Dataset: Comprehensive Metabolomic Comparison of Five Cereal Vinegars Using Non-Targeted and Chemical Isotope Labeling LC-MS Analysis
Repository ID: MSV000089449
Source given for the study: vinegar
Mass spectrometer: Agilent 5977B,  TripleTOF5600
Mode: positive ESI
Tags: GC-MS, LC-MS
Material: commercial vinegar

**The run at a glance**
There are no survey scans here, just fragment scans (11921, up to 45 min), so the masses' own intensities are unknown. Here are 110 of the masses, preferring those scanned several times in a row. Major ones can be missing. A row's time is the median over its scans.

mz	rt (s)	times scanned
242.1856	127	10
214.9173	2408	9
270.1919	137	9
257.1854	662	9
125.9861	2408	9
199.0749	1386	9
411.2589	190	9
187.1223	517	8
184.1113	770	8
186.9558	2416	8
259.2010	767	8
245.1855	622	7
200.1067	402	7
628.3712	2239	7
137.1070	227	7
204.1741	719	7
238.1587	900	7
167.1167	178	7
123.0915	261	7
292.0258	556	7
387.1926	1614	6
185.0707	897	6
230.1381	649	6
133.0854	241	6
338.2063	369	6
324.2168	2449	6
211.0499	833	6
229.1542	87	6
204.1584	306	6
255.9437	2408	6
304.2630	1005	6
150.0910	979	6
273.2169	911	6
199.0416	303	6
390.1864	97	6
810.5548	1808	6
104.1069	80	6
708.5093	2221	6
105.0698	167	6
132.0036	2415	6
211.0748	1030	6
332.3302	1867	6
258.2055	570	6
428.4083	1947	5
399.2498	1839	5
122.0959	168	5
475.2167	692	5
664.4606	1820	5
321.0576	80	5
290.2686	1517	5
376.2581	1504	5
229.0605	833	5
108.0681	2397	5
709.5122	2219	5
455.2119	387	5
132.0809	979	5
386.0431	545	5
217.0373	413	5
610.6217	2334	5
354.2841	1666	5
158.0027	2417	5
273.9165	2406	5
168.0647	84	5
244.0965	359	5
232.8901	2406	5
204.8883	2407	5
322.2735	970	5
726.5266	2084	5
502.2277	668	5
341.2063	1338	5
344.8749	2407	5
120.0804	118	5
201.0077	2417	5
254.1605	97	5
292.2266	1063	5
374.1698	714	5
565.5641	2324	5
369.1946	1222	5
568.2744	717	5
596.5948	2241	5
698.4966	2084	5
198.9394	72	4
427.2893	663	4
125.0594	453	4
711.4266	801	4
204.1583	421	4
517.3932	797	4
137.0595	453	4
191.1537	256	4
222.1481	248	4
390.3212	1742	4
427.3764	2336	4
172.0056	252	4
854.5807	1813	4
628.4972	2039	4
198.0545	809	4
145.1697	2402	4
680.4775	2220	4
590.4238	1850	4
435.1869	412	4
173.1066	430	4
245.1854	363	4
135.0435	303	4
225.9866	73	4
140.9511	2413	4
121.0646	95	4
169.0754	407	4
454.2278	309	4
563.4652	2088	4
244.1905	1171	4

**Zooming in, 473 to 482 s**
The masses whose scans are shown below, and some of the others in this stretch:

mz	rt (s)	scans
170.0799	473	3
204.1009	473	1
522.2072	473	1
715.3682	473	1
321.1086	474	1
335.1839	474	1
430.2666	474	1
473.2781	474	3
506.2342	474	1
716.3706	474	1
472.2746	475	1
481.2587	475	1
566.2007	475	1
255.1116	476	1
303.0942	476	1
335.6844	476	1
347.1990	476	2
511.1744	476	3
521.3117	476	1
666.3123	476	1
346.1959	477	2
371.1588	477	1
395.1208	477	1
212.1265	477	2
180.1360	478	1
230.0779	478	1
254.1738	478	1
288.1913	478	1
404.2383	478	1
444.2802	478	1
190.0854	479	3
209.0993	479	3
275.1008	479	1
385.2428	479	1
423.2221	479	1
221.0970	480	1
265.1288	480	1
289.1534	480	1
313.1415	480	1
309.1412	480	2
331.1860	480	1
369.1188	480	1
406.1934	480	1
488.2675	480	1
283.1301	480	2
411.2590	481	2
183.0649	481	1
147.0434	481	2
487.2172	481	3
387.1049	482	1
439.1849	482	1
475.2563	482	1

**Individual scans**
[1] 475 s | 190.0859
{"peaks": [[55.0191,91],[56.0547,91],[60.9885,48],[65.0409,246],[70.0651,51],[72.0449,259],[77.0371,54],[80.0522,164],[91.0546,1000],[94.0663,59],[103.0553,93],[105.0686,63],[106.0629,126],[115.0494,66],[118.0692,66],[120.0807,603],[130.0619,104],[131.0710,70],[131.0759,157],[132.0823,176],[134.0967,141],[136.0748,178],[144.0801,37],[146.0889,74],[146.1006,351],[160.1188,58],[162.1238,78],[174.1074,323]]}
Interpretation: Likely formula C11H11NO2 ([M+H]+, ion C11H12NO2+). Confidence 0.94.
Fragment ions: 70.0651 = C4H8N+; 72.0449 = C3H6NO+; 91.0546 = C7H7+; 94.0663 = C6H8N+; 103.0553 = C8H7+; 120.0807 = C8H10N+; 134.0967 = C9H12N+; 136.0748 = C8H10NO+

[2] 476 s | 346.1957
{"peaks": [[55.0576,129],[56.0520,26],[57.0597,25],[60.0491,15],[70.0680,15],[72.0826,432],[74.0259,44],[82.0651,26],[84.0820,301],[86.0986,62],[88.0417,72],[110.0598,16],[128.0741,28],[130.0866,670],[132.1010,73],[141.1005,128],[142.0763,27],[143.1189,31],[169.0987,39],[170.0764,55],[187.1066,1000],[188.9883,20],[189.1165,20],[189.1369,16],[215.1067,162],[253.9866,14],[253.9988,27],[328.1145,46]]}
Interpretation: Likely formula C15H27N3O6 ([M+H]+, ion C15H28N3O6+). Confidence 0.97.
Fragment ions: 84.0820 = C5H10N+; 130.0866 = C6H12NO2+; 132.1010 = C6H14NO2+; 170.0764 = C3H12N3O5+; 187.1066 = C8H15N2O3+; 215.1067 = C14H15O2+

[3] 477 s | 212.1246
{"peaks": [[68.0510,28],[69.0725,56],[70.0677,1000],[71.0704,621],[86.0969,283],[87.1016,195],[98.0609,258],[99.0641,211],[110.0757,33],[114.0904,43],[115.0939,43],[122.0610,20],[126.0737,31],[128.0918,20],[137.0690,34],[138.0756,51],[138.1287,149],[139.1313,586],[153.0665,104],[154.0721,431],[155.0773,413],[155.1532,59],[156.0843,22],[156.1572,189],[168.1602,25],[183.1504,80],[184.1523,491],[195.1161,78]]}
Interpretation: Fragments with one fitting formula: 86.0969 C5H12N+. Possible markers: 86.0969 (leucine or isoleucine immonium).

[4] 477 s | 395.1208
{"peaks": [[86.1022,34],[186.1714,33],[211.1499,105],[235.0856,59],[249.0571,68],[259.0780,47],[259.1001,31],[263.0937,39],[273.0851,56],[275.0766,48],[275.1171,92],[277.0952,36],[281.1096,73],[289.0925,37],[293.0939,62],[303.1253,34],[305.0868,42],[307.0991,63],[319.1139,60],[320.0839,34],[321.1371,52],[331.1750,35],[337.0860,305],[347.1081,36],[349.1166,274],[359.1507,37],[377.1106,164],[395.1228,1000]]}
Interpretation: Losses from the precursor: H2O to 377.1106, CH2O2 to 349.1166.

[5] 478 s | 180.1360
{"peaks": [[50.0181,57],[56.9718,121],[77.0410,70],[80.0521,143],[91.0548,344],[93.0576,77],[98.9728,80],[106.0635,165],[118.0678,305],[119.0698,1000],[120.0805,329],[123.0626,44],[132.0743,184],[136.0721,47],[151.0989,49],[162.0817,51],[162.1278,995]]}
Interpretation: Fragments with one fitting formula: 120.0805 C8H10N+. Possible markers: 120.0805 (phenylalanine immonium).

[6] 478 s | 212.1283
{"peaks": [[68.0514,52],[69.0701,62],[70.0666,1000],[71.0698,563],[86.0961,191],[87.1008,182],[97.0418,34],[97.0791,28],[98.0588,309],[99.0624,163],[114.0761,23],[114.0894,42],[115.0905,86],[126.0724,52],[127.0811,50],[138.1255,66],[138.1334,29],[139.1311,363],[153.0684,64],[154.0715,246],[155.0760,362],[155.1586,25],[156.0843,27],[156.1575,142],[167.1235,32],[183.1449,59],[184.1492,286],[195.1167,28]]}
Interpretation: Tentative composition C11H18NO3+.

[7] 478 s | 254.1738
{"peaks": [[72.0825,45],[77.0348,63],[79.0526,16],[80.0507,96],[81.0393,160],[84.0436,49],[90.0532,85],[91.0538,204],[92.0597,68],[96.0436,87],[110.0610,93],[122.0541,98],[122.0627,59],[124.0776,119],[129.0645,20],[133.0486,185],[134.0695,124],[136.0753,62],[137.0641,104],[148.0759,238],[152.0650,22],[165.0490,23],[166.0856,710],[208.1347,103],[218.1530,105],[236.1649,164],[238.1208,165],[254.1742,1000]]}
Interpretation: Likely formula C14H23NO3 ([M+H]+, ion C14H24NO3+). Confidence 0.83.
Fragment ions: 80.0507 = C5H6N+; 84.0436 = C4H6NO+; 91.0538 = C7H7+; 96.0436 = C5H6NO+; 110.0610 = C6H8NO+; 136.0753 = C8H10NO+; 166.0856 = C9H12NO2+; 208.1347 = C12H18NO2+; 218.1530 = C14H20NO+; 236.1649 = C14H22NO2+; 254.1742 = precursor

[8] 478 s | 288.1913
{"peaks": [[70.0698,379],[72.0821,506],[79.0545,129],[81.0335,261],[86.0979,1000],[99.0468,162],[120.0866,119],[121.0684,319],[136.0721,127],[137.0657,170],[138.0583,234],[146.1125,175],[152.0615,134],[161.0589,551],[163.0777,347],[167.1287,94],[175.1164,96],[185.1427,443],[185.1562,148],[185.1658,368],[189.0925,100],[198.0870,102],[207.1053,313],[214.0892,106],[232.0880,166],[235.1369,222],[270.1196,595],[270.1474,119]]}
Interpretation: Fragments with one fitting formula: 167.1287 C8H15N4+, 79.0545 C6H7+.

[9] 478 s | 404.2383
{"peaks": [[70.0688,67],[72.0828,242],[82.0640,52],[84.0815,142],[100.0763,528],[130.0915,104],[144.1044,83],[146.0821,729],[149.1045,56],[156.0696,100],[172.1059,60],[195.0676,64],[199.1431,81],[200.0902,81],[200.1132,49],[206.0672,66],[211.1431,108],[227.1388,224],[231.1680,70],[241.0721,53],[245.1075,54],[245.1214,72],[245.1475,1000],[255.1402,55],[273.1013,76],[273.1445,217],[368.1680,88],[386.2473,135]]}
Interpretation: Fragments with one fitting formula: 146.0821 C6H12NO3+, 100.0763 C5H10NO+, 84.0815 C5H10N+.

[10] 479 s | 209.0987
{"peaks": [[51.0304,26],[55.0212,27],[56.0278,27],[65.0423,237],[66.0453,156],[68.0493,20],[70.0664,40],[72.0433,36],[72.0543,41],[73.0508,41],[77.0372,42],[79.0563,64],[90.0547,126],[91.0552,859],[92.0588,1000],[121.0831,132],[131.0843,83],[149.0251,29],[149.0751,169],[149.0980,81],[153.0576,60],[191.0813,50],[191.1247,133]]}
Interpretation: Fragments with one fitting formula: 91.0552 C7H7+. Possible markers: 91.0552 (benzyl or tropylium).

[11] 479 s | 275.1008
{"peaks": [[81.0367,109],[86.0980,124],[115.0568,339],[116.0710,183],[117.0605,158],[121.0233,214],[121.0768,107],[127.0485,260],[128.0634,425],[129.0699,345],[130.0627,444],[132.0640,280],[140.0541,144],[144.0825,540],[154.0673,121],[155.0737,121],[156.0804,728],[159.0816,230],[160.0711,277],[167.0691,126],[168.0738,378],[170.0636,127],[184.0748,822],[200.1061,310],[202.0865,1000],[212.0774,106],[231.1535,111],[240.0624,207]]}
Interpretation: Fragments with one fitting formula: 156.0804 C11H10N+, 129.0699 C10H9+, 116.0710 C5H10NO2+. Ranked ion formulas (unconfirmed): C14H15N2O4+ 0.29.

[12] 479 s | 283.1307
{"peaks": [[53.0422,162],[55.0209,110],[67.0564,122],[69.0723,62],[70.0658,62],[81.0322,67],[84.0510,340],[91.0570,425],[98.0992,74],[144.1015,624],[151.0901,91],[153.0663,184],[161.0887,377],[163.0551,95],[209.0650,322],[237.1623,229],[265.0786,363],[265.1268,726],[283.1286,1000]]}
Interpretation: Losses from the precursor: C5H8O4 to 151.0901. Fragments with one fitting formula: 70.0658 C4H8N+.

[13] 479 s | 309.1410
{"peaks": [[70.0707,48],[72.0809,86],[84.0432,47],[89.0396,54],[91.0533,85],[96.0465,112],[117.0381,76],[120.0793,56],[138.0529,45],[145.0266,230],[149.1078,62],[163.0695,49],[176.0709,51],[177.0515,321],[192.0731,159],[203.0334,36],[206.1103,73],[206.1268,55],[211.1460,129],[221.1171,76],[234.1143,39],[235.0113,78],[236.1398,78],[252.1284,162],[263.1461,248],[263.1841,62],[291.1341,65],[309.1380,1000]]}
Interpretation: Fragments with one fitting formula: 89.0396 C7H5+, 72.0809 C4H10N+.

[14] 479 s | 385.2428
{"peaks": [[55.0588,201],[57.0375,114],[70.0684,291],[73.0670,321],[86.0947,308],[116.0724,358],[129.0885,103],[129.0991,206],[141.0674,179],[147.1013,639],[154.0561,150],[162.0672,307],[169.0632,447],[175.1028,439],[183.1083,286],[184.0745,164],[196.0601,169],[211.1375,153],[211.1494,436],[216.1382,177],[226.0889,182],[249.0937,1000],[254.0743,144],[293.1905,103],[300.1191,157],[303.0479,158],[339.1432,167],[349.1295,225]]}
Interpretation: Tentative composition C18H33N4O5+. This spectrum alone may not be enough to confirm it.

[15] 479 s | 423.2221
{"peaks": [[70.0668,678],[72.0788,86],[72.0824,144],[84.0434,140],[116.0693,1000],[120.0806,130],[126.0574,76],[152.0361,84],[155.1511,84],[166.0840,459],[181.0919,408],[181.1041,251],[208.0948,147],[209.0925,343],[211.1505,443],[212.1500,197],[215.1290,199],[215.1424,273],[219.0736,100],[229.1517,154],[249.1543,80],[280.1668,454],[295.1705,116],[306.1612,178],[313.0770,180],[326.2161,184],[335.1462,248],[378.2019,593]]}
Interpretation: Tentative composition C20H31N4O6+. Confidence 0.59.
Ranked candidates for C20H30N4O6 [M+H]+: 8% CC(C)C(NC(=O)C1CCCN1C(=O)C1CCC(=O)N1)C(=O)N1CCCC1C(=O)O (in silico); 4% CC(C)C(NC(=O)C1CCCN1C(=O)C1CCCN1C(=O)C1CCC(=O)N1)C(=O)O (in silico); 88% something else
Fragment ions: 120.0806 = C8H10N+; 209.0925 = C10H13N2O3+; 215.1424 = C15H19O+; 219.0736 = C6H11N4O5+; 249.1543 = C9H21N4O4+; 280.1668 = C14H22N3O3+; 306.1612 = C19H20N3O+; 335.1462 = C16H21N3O5+•; 378.2019 = C19H28N3O5+

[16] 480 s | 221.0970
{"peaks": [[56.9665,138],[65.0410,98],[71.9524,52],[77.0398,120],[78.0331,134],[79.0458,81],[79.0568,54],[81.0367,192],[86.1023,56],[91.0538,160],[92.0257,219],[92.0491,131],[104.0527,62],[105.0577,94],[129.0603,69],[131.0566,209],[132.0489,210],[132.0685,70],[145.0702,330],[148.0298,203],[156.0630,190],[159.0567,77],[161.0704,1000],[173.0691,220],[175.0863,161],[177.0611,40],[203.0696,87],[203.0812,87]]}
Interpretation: Fragments with one fitting formula: 77.0398 C6H5+.

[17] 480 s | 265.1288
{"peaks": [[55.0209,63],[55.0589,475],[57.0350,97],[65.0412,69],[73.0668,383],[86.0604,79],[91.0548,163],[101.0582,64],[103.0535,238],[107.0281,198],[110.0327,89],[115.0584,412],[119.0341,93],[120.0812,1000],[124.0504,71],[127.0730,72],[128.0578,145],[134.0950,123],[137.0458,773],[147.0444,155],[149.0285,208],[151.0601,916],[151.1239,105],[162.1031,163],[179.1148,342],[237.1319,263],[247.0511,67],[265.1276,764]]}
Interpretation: Fragments with one fitting formula: 151.1239 C9H15N2+, 120.0812 C8H10N+, 86.0604 C4H8NO+. Possible markers: 120.0812 (phenylalanine immonium).

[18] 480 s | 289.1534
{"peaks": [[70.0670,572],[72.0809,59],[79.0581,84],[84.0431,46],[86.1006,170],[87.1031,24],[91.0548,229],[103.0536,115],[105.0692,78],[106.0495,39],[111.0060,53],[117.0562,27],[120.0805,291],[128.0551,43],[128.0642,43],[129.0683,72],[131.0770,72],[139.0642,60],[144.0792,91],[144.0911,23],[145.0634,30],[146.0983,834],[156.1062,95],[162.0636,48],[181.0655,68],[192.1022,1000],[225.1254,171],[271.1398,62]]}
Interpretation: Fragments with one fitting formula: 120.0805 C8H10N+, 91.0548 C7H7+, 72.0809 C4H10N+. Possible markers: 120.0805 (phenylalanine immonium), 91.0548 (benzyl or tropylium).

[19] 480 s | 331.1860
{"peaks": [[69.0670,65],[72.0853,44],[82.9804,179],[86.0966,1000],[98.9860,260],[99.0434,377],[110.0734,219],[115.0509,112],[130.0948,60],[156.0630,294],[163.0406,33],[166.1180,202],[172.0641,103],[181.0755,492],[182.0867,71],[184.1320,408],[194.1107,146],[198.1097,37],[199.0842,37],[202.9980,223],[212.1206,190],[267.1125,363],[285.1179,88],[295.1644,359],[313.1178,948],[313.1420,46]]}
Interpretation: Losses from the precursor: 2 H2O to 295.1644. Fragments with one fitting formula: 86.0966 C5H12N+. Possible markers: 86.0966 (leucine or isoleucine immonium).

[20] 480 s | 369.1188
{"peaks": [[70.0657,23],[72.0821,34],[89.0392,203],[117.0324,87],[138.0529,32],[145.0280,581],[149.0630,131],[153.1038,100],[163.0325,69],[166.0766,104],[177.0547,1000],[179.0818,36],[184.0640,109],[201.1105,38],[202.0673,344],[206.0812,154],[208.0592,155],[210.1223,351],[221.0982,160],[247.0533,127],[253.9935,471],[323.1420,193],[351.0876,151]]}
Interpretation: Tentatively 3-O-Feruloylquinic acid, COc1cc(C=CC(=O)OC2CC(O)(C(=O)O)CC(O)C2O)ccc1O or a related isomer (C17H20O9, [M+H]+).

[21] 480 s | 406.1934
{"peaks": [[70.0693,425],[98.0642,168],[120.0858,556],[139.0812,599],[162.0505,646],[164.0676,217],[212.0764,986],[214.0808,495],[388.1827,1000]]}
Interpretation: Losses from the precursor: H2O to 388.1827. Ranked ion formulas (unconfirmed): C18H29N3NaO6+ 0.18.

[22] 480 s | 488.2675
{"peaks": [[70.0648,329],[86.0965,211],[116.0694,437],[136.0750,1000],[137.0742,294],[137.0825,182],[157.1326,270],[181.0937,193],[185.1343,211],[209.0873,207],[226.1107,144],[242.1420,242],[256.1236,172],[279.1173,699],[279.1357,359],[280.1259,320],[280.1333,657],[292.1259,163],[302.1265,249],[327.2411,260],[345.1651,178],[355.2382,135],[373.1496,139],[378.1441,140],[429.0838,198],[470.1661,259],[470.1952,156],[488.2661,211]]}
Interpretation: Fragments with one fitting formula: 86.0965 C5H12N+, 70.0648 C4H8N+. Possible markers: 86.0965 (leucine or isoleucine immonium), 70.0648 (proline immonium).

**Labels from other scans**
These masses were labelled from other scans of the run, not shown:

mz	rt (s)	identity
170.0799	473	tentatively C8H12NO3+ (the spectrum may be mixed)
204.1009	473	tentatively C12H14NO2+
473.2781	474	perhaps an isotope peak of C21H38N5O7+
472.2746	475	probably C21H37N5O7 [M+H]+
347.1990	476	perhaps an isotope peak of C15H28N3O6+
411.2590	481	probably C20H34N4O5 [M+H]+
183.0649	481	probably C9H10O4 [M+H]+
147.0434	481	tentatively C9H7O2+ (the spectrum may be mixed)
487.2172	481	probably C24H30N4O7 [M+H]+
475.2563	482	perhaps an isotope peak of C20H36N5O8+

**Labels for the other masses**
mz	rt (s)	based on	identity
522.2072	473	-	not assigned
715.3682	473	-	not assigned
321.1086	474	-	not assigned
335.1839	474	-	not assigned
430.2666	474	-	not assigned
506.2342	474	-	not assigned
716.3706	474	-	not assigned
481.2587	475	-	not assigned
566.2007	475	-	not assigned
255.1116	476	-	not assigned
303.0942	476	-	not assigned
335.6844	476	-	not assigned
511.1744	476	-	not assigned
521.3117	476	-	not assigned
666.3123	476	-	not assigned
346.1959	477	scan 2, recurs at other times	probably C15H27N3O6 [M+H]+ (perhaps background, or a peak's tail)
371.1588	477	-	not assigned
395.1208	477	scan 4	not assigned
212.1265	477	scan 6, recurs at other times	tentatively C11H18NO3+ (perhaps background, or a peak's tail)
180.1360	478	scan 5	not assigned
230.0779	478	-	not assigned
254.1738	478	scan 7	probably C14H23NO3 [M+H]+
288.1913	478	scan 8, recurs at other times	not assigned (perhaps background, or a peak's tail)
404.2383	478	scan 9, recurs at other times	not assigned (perhaps background, or a peak's tail)
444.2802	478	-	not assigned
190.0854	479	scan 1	probably C11H11NO2 [M+H]+
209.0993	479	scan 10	not assigned
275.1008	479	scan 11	not assigned
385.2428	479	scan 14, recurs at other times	tentatively C18H33N4O5+ (perhaps background, or a peak's tail)
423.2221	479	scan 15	tentatively C20H31N4O6+
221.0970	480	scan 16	not assigned
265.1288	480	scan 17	not assigned
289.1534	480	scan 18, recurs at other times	not assigned (perhaps background, or a peak's tail)
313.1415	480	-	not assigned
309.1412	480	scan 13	not assigned
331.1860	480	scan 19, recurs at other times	not assigned (perhaps background, or a peak's tail)
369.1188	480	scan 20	tentatively 3-O-Feruloylquinic acid or an isomer, C17H20O9 [M+H]+
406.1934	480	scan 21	not assigned
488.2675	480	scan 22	not assigned
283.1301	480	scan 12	not assigned
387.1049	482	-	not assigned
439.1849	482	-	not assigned